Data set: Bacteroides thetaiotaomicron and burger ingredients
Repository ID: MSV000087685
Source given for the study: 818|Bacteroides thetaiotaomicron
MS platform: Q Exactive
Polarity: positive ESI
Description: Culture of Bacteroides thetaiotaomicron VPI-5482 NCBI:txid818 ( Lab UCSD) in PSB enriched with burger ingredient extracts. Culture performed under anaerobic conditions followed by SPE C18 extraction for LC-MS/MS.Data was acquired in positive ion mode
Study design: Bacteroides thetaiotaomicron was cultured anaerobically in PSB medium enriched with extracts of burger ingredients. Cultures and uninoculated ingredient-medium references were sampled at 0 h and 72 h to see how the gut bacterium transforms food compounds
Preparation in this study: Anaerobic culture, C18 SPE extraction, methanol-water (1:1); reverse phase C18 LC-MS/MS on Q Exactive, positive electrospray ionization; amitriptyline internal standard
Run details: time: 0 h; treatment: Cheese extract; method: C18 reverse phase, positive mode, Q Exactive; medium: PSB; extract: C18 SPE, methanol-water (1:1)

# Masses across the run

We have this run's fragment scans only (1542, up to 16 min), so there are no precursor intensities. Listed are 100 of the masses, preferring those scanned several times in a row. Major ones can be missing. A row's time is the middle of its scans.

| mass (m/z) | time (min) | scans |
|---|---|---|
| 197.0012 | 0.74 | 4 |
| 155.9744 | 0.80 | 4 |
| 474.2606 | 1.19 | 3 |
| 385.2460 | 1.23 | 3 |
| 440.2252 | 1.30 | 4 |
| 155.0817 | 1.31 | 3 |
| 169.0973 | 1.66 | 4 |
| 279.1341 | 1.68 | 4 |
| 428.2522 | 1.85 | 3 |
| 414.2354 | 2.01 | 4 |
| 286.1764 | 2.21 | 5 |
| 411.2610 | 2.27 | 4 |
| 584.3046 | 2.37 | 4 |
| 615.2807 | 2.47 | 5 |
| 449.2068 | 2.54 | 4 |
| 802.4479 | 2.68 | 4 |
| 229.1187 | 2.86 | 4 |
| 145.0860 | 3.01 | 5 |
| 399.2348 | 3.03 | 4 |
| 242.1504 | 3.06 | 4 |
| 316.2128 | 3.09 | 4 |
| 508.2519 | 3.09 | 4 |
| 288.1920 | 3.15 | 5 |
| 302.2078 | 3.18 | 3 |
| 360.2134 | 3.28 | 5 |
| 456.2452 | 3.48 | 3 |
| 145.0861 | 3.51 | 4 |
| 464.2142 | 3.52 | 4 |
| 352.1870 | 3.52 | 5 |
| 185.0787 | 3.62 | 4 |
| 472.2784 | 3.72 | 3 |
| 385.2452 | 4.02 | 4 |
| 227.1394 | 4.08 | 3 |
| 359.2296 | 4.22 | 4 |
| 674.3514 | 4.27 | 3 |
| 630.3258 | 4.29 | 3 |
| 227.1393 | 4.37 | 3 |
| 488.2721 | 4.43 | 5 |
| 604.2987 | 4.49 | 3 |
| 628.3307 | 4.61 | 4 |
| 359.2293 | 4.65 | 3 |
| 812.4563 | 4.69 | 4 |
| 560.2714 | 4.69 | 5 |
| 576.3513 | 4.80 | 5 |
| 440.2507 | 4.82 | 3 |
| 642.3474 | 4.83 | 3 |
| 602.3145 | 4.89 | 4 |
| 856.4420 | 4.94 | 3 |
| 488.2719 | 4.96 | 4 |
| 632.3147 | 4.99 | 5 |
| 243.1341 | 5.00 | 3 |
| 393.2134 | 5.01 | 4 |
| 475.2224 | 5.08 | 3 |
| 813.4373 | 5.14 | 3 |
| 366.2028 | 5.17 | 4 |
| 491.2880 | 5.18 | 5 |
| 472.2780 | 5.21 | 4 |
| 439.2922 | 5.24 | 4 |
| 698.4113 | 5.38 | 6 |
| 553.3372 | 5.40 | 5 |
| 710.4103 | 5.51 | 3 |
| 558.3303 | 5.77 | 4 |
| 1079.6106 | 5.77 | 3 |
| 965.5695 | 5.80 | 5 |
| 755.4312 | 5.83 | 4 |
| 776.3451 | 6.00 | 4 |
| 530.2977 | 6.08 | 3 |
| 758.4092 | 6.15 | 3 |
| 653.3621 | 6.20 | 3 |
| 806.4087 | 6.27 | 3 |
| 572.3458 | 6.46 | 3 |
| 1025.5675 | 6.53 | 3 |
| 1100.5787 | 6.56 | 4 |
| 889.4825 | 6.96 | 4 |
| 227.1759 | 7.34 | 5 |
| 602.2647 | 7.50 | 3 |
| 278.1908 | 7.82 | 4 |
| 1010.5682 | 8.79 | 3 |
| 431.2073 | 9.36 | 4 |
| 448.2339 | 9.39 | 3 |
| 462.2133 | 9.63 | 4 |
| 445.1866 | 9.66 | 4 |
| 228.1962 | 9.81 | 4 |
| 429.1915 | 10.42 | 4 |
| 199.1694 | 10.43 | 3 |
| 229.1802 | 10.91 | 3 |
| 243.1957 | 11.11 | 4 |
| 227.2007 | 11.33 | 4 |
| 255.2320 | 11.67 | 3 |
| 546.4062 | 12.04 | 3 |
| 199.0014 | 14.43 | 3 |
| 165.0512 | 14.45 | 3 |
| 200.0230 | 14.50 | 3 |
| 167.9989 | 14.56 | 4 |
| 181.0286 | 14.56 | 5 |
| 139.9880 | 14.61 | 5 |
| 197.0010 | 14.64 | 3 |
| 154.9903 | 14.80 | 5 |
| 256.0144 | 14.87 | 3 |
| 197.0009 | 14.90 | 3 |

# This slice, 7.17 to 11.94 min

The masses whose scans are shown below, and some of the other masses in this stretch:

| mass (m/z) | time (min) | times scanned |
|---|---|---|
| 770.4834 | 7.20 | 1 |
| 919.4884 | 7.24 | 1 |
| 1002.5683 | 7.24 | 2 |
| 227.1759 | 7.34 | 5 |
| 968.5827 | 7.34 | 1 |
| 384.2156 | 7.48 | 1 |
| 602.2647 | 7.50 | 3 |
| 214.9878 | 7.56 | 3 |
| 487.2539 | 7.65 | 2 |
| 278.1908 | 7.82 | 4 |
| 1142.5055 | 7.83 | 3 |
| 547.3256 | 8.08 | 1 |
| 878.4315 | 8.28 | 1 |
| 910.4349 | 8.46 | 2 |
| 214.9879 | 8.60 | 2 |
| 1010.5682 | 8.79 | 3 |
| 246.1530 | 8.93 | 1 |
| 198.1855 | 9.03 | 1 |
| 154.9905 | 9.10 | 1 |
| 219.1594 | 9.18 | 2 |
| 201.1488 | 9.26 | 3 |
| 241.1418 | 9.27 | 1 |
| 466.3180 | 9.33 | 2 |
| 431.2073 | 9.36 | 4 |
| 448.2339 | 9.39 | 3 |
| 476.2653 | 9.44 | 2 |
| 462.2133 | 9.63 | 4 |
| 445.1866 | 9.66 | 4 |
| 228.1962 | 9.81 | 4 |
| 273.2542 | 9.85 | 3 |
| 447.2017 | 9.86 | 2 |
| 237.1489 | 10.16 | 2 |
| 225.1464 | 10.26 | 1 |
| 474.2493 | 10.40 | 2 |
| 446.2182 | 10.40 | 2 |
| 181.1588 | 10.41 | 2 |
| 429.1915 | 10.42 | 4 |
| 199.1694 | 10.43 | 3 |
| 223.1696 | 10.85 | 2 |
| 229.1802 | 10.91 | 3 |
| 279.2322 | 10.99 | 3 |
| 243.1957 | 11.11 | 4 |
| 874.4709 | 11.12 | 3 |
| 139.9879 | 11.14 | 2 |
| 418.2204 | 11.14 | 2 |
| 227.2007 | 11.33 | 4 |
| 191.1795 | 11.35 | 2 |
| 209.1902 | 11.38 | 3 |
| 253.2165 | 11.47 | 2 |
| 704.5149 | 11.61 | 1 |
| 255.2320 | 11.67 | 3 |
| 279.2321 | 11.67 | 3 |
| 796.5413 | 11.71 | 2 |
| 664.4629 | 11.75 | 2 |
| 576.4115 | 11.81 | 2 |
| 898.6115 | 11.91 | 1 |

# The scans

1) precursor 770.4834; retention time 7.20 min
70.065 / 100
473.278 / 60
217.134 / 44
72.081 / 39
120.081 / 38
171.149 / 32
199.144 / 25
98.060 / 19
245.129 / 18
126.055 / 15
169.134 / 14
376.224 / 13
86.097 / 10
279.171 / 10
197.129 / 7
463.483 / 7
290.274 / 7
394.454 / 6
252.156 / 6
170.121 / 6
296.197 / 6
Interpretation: Ion C40H64N7O8+, likely [M+H]+ of C40H63N7O8; structure open.
Structure candidates for C40H63N7O8 [M+H]+, most likely first:
  0.13 CC(C)CC(NC(=O)C(Cc1ccccc1)NC(=O)C1CCCN1C(=O)C1CCCN1C(=O)C(NC(=O)C(NC(=O)C(N)C(C)C)C(C)C)C(C)C)C(=O)O (in silico)
  0.03 CCC(C)C(NC(=O)C(Cc1ccccc1)NC(=O)C1CCCN1C(=O)C1CCCN1C(=O)C(NC(=O)C(NC(=O)C(N)C(C)C)C(C)C)C(C)C)C(=O)O (in silico)
  0.84 not listed
Annotated peaks:
  m/z 296.197 C15H26N3O3+
  m/z 279.171 C15H23N2O3+
  m/z 245.129 C14H17N2O2+
  m/z 217.134 C13H17N2O+
  m/z 199.144 C10H19N2O2+
  m/z 197.129 C10H17N2O2+
  m/z 171.149 C9H19N2O+
  m/z 169.134 C9H17N2O+
  m/z 126.055 C6H8NO2+
  m/z 120.081 C8H10N+
  m/z 98.060 C5H8NO+
  m/z 86.097 C5H12N+
  m/z 72.081 C4H10N+
  m/z 70.065 C4H8N+

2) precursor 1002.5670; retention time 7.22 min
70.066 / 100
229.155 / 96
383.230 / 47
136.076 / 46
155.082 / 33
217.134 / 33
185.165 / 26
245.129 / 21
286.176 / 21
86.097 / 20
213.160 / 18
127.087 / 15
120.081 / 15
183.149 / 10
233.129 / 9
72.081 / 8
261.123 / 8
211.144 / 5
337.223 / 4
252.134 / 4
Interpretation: Tentative composition C52H76N9O11+.
Annotated peaks:
  m/z 286.176 C13H24N3O4+
  m/z 261.123 C14H17N2O3+
  m/z 252.134 C12H18N3O3+
  m/z 245.129 C14H17N2O2+
  m/z 233.129 C13H17N2O2+
  m/z 229.155 C11H21N2O3+
  m/z 217.134 C13H17N2O+
  m/z 213.160 C11H21N2O2+
  m/z 211.144 C11H19N2O2+
  m/z 185.165 C10H21N2O+
  m/z 183.149 C10H19N2O+
  m/z 155.082 C7H11N2O2+
  m/z 136.076 C8H10NO+
  m/z 127.087 C6H11N2O+
  m/z 120.081 C8H10N+
  m/z 86.097 C5H12N+
  m/z 72.081 C4H10N+
  m/z 70.066 C4H8N+

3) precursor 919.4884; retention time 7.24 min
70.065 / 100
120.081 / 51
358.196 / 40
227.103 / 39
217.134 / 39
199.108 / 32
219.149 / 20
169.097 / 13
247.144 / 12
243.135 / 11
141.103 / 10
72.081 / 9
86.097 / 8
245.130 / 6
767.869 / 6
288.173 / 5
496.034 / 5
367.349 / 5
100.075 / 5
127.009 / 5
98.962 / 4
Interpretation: Low-mass fragments fit 169.097 C8H13N2O2+, 141.103 C7H13N2O+, 120.081 C8H10N+, 86.097 C5H12N+, 72.081 C4H10N+, 70.065 C4H8N+. Possible markers: 120.081 (phenylalanine immonium), 70.065 (proline immonium).

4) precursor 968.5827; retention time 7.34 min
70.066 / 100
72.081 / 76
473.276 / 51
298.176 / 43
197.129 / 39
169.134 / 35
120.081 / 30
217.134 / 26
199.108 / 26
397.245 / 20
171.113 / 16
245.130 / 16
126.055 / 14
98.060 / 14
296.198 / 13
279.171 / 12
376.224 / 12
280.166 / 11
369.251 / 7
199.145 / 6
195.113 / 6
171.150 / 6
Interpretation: Tentatively CC(C)CC(NC(=O)C(Cc1ccccc1)NC(=O)C1CCCN1C(=O)C1CCCN1C(=O)C(NC(=O)C(NC(=O)C(NC(=O)C1CCCN1C(=O)C(N)C(C)O)C(C)C)C(C)C)C(C)C)C(=O)O or a related isomer (C49H77N9O11, [M+H]+).
Structure candidates for C49H77N9O11 [M+H]+, most likely first:
  0.29 CC(C)CC(NC(=O)C(Cc1ccccc1)NC(=O)C1CCCN1C(=O)C1CCCN1C(=O)C(NC(=O)C(NC(=O)C(NC(=O)C1CCCN1C(=O)C(N)C(C)O)C(C)C)C(C)C)C(C)C)C(=O)O
  0.71 not listed
Annotated peaks:
  m/z 298.176 C14H24N3O4+
  m/z 296.198 C15H26N3O3+
  m/z 280.166 C14H22N3O3+
  m/z 279.171 C15H23N2O3+
  m/z 245.130 C14H17N2O2+
  m/z 217.134 C13H17N2O+
  m/z 199.145 C10H19N2O2+
  m/z 199.108 C9H15N2O3+
  m/z 197.129 C10H17N2O2+
  m/z 195.113 C10H15N2O2+
  m/z 171.150 C9H19N2O+
  m/z 171.113 C8H15N2O2+
  m/z 169.134 C9H17N2O+
  m/z 126.055 C6H8NO2+
  m/z 120.081 C8H10N+
  m/z 98.060 C5H8NO+
  m/z 72.081 C4H10N+
  m/z 70.066 C4H8N+

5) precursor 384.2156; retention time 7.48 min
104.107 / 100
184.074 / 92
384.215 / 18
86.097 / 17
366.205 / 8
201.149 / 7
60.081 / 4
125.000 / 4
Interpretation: Tentatively the lipid LPC 8:0 (C16H34NO7P, [M+H]+).
Annotated peaks:
  m/z 384.215 precursor
  m/z 366.205 C16H33NO6P+ loss of H2O
  m/z 201.149 C11H21O3+ loss of C5H14NO4P
  m/z 184.074 C5H15NO4P+
  m/z 125.000 C2H6O4P+
  m/z 104.107 C5H14NO+
  m/z 86.097 C5H12N+
  m/z 60.081 C3H10N+

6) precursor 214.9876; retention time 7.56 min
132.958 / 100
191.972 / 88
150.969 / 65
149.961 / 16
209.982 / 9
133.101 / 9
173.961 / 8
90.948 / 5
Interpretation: Likely inorganic or metal-containing ion.

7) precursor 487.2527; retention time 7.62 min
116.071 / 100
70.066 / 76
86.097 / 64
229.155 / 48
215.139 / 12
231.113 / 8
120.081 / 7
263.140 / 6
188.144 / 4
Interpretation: Tentative composition C25H35N4O6+.
Structure candidates for C25H34N4O6 [M+H]+, most likely first:
  0.14 CC(C)CC(NC(=O)C(Cc1ccccc1)NC(=O)C1CCC(=O)N1)C(=O)N1CCCC1C(=O)O (in silico)
  0.86 not listed
Annotated peaks:
  m/z 263.140 C14H19N2O3+
  m/z 231.113 C13H15N2O2+
  m/z 229.155 C11H21N2O3+
  m/z 215.139 C10H19N2O3+
  m/z 188.144 C13H18N+
  m/z 120.081 C8H10N+
  m/z 116.071 C5H10NO2+
  m/z 86.097 C5H12N+
  m/z 70.066 C4H8N+

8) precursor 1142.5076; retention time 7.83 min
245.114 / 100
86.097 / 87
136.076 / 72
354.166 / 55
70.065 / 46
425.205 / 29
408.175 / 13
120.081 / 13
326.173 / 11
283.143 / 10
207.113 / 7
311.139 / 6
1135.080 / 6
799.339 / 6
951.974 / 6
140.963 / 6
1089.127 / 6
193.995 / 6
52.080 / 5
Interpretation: Low-mass fragments fit 136.076 C8H10NO+, 120.081 C8H10N+, 86.097 C5H12N+, 70.065 C4H8N+. Possible markers: 136.076 (tyrosine immonium), 86.097 (leucine or isoleucine immonium), 70.065 (proline immonium).

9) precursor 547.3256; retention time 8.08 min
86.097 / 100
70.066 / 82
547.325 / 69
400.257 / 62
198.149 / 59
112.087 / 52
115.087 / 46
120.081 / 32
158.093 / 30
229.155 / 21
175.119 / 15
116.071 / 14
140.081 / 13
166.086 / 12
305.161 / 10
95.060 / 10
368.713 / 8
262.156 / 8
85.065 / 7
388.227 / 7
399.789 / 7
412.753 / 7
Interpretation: Low-mass fragments fit 158.093 C6H12N3O2+, 120.081 C8H10N+, 116.071 C5H10NO2+, 115.087 C5H11N2O+, 112.087 C5H10N3+, 95.060 C5H7N2+, 86.097 C5H12N+, 85.065 C5H9O+, 70.066 C4H8N+. Possible markers: 120.081 (phenylalanine immonium), 86.097 (leucine or isoleucine immonium), 70.066 (proline immonium).

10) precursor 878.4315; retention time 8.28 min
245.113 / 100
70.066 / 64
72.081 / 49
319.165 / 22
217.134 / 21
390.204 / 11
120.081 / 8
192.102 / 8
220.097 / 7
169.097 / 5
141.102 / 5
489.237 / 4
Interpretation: Ion C44H60N7O12+, likely [M+H]+ of C44H59N7O12; structure open.
Annotated peaks:
  m/z 319.165 C17H23N2O4+
  m/z 245.113 C10H17N2O5+
  m/z 220.097 C12H14NO3+
  m/z 217.134 C13H17N2O+
  m/z 192.102 C11H14NO2+
  m/z 169.097 C8H13N2O2+
  m/z 141.102 C7H13N2O+
  m/z 120.081 C8H10N+
  m/z 72.081 C4H10N+
  m/z 70.066 C4H8N+

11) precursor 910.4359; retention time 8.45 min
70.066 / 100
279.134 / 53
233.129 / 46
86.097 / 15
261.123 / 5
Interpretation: Low-mass fragments fit 86.097 C5H12N+, 70.066 C4H8N+. Possible markers: 86.097 (leucine or isoleucine immonium), 70.066 (proline immonium).

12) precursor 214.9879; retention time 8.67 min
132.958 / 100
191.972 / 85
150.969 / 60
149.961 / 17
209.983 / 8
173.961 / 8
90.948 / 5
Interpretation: Likely inorganic or metal-containing ion.

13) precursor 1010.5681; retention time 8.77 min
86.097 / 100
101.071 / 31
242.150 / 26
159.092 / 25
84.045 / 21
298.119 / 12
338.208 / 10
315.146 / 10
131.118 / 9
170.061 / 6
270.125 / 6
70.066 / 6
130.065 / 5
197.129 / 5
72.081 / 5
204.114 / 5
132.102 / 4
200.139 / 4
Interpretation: Tentative composition C49H76N11O12+.
Annotated peaks:
  m/z 315.146 C16H19N4O3+
  m/z 298.119 C16H16N3O3+
  m/z 270.125 C15H16N3O2+
  m/z 242.150 C11H20N3O3+
  m/z 204.114 C11H14N3O+
  m/z 200.139 C9H18N3O2+
  m/z 197.129 C10H17N2O2+
  m/z 170.061 C11H8NO+
  m/z 159.092 C10H11N2+
  m/z 132.102 C6H14NO2+
  m/z 131.118 C6H15N2O+
  m/z 130.065 C9H8N+
  m/z 101.071 C4H9N2O+
  m/z 86.097 C5H12N+
  m/z 84.045 C4H6NO+
  m/z 72.081 C4H10N+
  m/z 70.066 C4H8N+

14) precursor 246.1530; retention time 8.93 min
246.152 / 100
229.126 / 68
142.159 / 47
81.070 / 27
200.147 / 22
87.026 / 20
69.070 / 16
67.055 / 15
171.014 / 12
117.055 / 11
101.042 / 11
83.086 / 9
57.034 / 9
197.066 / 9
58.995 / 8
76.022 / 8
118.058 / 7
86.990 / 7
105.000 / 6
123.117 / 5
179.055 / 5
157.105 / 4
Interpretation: Tentatively 2-octyl-1,3-thiazolidine-4-carboxylic acid, CCCCCCCCC1NC(C(=O)O)CS1 (C12H23NO2S, [M+H]+).
Structure candidates for C12H23NO2S [M+H]+, most likely first:
  0.69 2-octyl-1,3-thiazolidine-4-carboxylic acid, CCCCCCCCC1NC(C(=O)O)CS1
  0.31 not listed
Annotated peaks:
  m/z 246.152 precursor
  m/z 229.126 C12H21O2S+ loss of NH3
  m/z 200.147 C11H22NS+ loss of CH2O2
  m/z 157.105 C9H17S+ loss of C3H7NO2
  m/z 142.159 C9H20N+ loss of C3H4O2S
  m/z 123.117 C9H15+ loss of C3H9NO2S
  m/z 105.000 C3H5O2S+ loss of C9H19N
  m/z 101.042 C5H9S+ loss of C7H15NO2
  m/z 87.026 C4H7S+ loss of C8H17NO2
  m/z 86.990 C3H3OS+ loss of C9H21NO
  m/z 83.086 C6H11+ loss of C6H13NO2S
  m/z 81.070 C6H9+ loss of C6H15NO2S
  m/z 76.022 C2H6NS+ loss of C10H18O2
  m/z 69.070 C5H9+ loss of C7H15NO2S
  m/z 67.055 C5H7+ loss of C7H17NO2S
  m/z 58.995 C2H3S+ loss of C10H21NO2
  m/z 57.034 C3H5O+ loss of C9H19NOS

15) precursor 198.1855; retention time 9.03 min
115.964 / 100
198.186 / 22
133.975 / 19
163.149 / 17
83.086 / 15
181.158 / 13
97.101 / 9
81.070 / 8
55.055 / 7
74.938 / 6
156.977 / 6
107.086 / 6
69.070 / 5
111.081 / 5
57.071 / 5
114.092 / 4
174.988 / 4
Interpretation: Ion formula C12H24NO+; adduct and structure open. Some main peaks are unassigned, so the spectrum may be mixed.

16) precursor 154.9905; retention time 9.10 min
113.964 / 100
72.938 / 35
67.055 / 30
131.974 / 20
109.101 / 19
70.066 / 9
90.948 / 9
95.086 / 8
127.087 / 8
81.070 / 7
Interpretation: Probably not a sample metabolite as such: iron adduct ion, FeC4H7N2O+.

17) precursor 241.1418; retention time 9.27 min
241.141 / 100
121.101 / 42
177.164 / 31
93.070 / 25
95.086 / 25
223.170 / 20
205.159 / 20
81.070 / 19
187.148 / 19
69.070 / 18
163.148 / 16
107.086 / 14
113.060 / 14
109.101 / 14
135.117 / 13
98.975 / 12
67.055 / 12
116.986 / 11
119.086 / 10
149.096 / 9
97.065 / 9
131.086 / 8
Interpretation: Likely the lipid MG 8:0 (C11H22O4, [M+Na]+). This ion alone may not settle the call.
Annotated peaks:
  m/z 241.141 precursor
  m/z 149.096 C10H13O+
  m/z 135.117 C10H15+
  m/z 131.086 C10H11+
  m/z 121.101 C9H13+
  m/z 119.086 C9H11+
  m/z 113.060 C6H9O2+
  m/z 109.101 C8H13+
  m/z 107.086 C8H11+
  m/z 97.065 C6H9O+
  m/z 95.086 C7H11+
  m/z 93.070 C7H9+
  m/z 81.070 C6H9+
  m/z 69.070 C5H9+ loss of C6H13NaO4
  m/z 67.055 C5H7+

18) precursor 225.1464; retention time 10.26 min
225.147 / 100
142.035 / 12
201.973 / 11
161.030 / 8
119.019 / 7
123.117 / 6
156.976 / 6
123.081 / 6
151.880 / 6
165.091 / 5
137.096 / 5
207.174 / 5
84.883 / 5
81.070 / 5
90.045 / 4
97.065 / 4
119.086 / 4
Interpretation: Ion formula C11H22NaO3+; adduct and structure open. This ion alone may not settle the call.

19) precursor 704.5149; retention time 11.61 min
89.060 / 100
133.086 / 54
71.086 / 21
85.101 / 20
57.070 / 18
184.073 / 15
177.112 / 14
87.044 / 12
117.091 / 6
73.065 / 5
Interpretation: Tentatively CCCCCCCCCCOCCOCCOCCOCCOCCOCCOCCOCCOCCOCCOCCOCCO or a related isomer (C34H70O13, [M+NH4]+).
Annotated peaks:
  m/z 177.112 C8H17O4+
  m/z 133.086 C6H13O3+
  m/z 117.091 C6H13O2+
  m/z 89.060 C4H9O2+
  m/z 87.044 C4H7O2+
  m/z 85.101 C6H13+
  m/z 73.065 C4H9O+
  m/z 71.086 C5H11+
  m/z 57.070 C4H9+

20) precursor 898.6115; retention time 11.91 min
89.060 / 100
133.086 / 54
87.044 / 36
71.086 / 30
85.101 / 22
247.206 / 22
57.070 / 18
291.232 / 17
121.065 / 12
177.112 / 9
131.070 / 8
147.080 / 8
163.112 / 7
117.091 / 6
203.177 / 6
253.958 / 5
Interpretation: Tentatively CCCCCCCCCc1ccc(OCCOCCOCCOCCOCCOCCOCCOCCOCCOCCOCCOCCOCCOCCOCCO)cc1 or a related isomer (C45H84O16, [M+NH4]+).
Structure candidates for C45H84O16 [M+NH4]+, most likely first:
  0.39 CCCCCCCCCc1ccc(OCCOCCOCCOCCOCCOCCOCCOCCOCCOCCOCCOCCOCCOCCOCCO)cc1
  0.04 CCC(C)CCC(CC)c1ccc(OCCOCCOCCOCCOCCOCCOCCOCCOCCOCCOCCOCCOCCOCCOCCO)cc1
  0.57 not listed
Annotated peaks:
  m/z 291.232 C19H31O2+
  m/z 247.206 C17H27O+
  m/z 177.112 C8H17O4+
  m/z 163.112 C11H15O+
  m/z 147.080 C10H11O+
  m/z 133.086 C6H13O3+
  m/z 131.070 C6H11O3+
  m/z 121.065 C8H9O+
  m/z 117.091 C6H13O2+
  m/z 89.060 C4H9O2+
  m/z 87.044 C4H7O2+
  m/z 85.101 C6H13+
  m/z 71.086 C5H11+
  m/z 57.070 C4H9+

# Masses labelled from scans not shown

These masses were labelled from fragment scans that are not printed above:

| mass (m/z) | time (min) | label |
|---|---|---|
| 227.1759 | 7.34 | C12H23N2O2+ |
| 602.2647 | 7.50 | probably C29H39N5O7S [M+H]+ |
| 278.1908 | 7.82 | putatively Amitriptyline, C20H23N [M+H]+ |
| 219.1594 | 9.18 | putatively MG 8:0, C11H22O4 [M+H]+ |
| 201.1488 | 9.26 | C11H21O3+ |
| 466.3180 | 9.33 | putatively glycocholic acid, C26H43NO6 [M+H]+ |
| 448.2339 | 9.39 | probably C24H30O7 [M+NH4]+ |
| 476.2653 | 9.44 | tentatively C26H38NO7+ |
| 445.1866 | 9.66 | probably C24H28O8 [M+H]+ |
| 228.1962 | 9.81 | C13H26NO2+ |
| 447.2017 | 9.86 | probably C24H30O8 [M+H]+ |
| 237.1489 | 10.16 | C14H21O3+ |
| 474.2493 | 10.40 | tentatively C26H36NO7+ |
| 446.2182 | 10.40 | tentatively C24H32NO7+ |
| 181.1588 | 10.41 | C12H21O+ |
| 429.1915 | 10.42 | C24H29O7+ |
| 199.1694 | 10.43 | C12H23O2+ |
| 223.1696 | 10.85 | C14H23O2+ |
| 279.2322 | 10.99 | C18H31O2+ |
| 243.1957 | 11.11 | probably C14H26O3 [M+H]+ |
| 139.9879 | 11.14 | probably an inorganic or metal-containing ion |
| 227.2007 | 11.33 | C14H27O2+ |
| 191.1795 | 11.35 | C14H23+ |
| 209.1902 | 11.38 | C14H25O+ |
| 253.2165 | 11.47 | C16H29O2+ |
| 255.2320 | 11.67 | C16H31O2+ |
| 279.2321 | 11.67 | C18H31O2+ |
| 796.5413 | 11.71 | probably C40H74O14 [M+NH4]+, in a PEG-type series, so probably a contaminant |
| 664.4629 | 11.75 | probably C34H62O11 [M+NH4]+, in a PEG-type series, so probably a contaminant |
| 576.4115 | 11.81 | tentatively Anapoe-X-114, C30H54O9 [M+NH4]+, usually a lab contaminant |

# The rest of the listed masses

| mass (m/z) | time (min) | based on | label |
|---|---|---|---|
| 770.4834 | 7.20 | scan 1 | probably C40H63N7O8 [M+H]+ |
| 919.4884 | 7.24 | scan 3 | unknown |
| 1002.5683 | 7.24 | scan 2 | tentatively C52H76N9O11+ |
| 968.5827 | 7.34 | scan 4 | tentatively CC(C)CC(NC(=O)C(Cc1ccccc1)NC(=O)C1CCCN1C(=O)C1CCCN1C(=O)C(NC(=O)C(NC(=O)C(NC(=O)C1CCCN1C(=O)C(N)C(C)O)C(C)C)C(C)C)C(C)C)C(=O)O or an isomer, C49H77N9O11 [M+H]+ |
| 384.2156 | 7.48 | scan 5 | tentatively LPC 8:0, C16H34NO7P [M+H]+ |
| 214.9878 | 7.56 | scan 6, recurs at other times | probably an inorganic or metal-containing ion (perhaps background, or a peak's tail) |
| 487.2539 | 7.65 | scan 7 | tentatively C25H35N4O6+ |
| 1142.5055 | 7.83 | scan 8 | unknown |
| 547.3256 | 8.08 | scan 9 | unknown |
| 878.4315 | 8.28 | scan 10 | probably C44H59N7O12 [M+H]+ |
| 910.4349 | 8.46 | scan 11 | unknown |
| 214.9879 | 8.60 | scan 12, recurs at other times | probably an inorganic or metal-containing ion (perhaps background, or a peak's tail) |
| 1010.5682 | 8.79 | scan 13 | tentatively C49H76N11O12+ |
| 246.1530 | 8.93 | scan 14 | tentatively 2-octyl-1,3-thiazolidine-4-carboxylic acid, C12H23NO2S [M+H]+ |
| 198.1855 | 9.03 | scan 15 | probably C12H24NO+ (the spectrum may be mixed) |
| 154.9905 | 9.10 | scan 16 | probably an iron adduct ion |
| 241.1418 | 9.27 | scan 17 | likely MG 8:0, C11H22O4 [M+Na]+ |
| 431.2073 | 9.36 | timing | probably [M+H]+ of the molecule that gives 448.2339 (C24H30O7) |
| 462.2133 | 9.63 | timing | probably [M+NH4]+ of the molecule that gives 445.1866 (C24H28O8) |
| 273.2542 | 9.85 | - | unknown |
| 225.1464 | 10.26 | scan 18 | probably C11H22NaO3+ |
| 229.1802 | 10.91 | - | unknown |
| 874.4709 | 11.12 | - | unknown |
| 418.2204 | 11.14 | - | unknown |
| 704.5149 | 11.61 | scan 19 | tentatively CCCCCCCCCCOCCOCCOCCOCCOCCOCCOCCOCCOCCOCCOCCOCCO or an isomer, C34H70O13 [M+NH4]+, usually a lab contaminant |
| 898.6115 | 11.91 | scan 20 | tentatively CCCCCCCCCc1ccc(OCCOCCOCCOCCOCCOCCOCCOCCOCCOCCOCCOCCOCCOCCOCCO)cc1 or an isomer, C45H84O16 [M+NH4]+, usually a lab contaminant |

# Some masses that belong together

- At 9.39 min, 2 masses probably come from one molecule, C24H30O7: 448.2339 [M+NH4]+ and 431.2073 [M+H]+.
- At 9.66 min, 2 masses probably come from one molecule, C24H28O8: 445.1866 [M+H]+ and 462.2133 [M+NH4]+.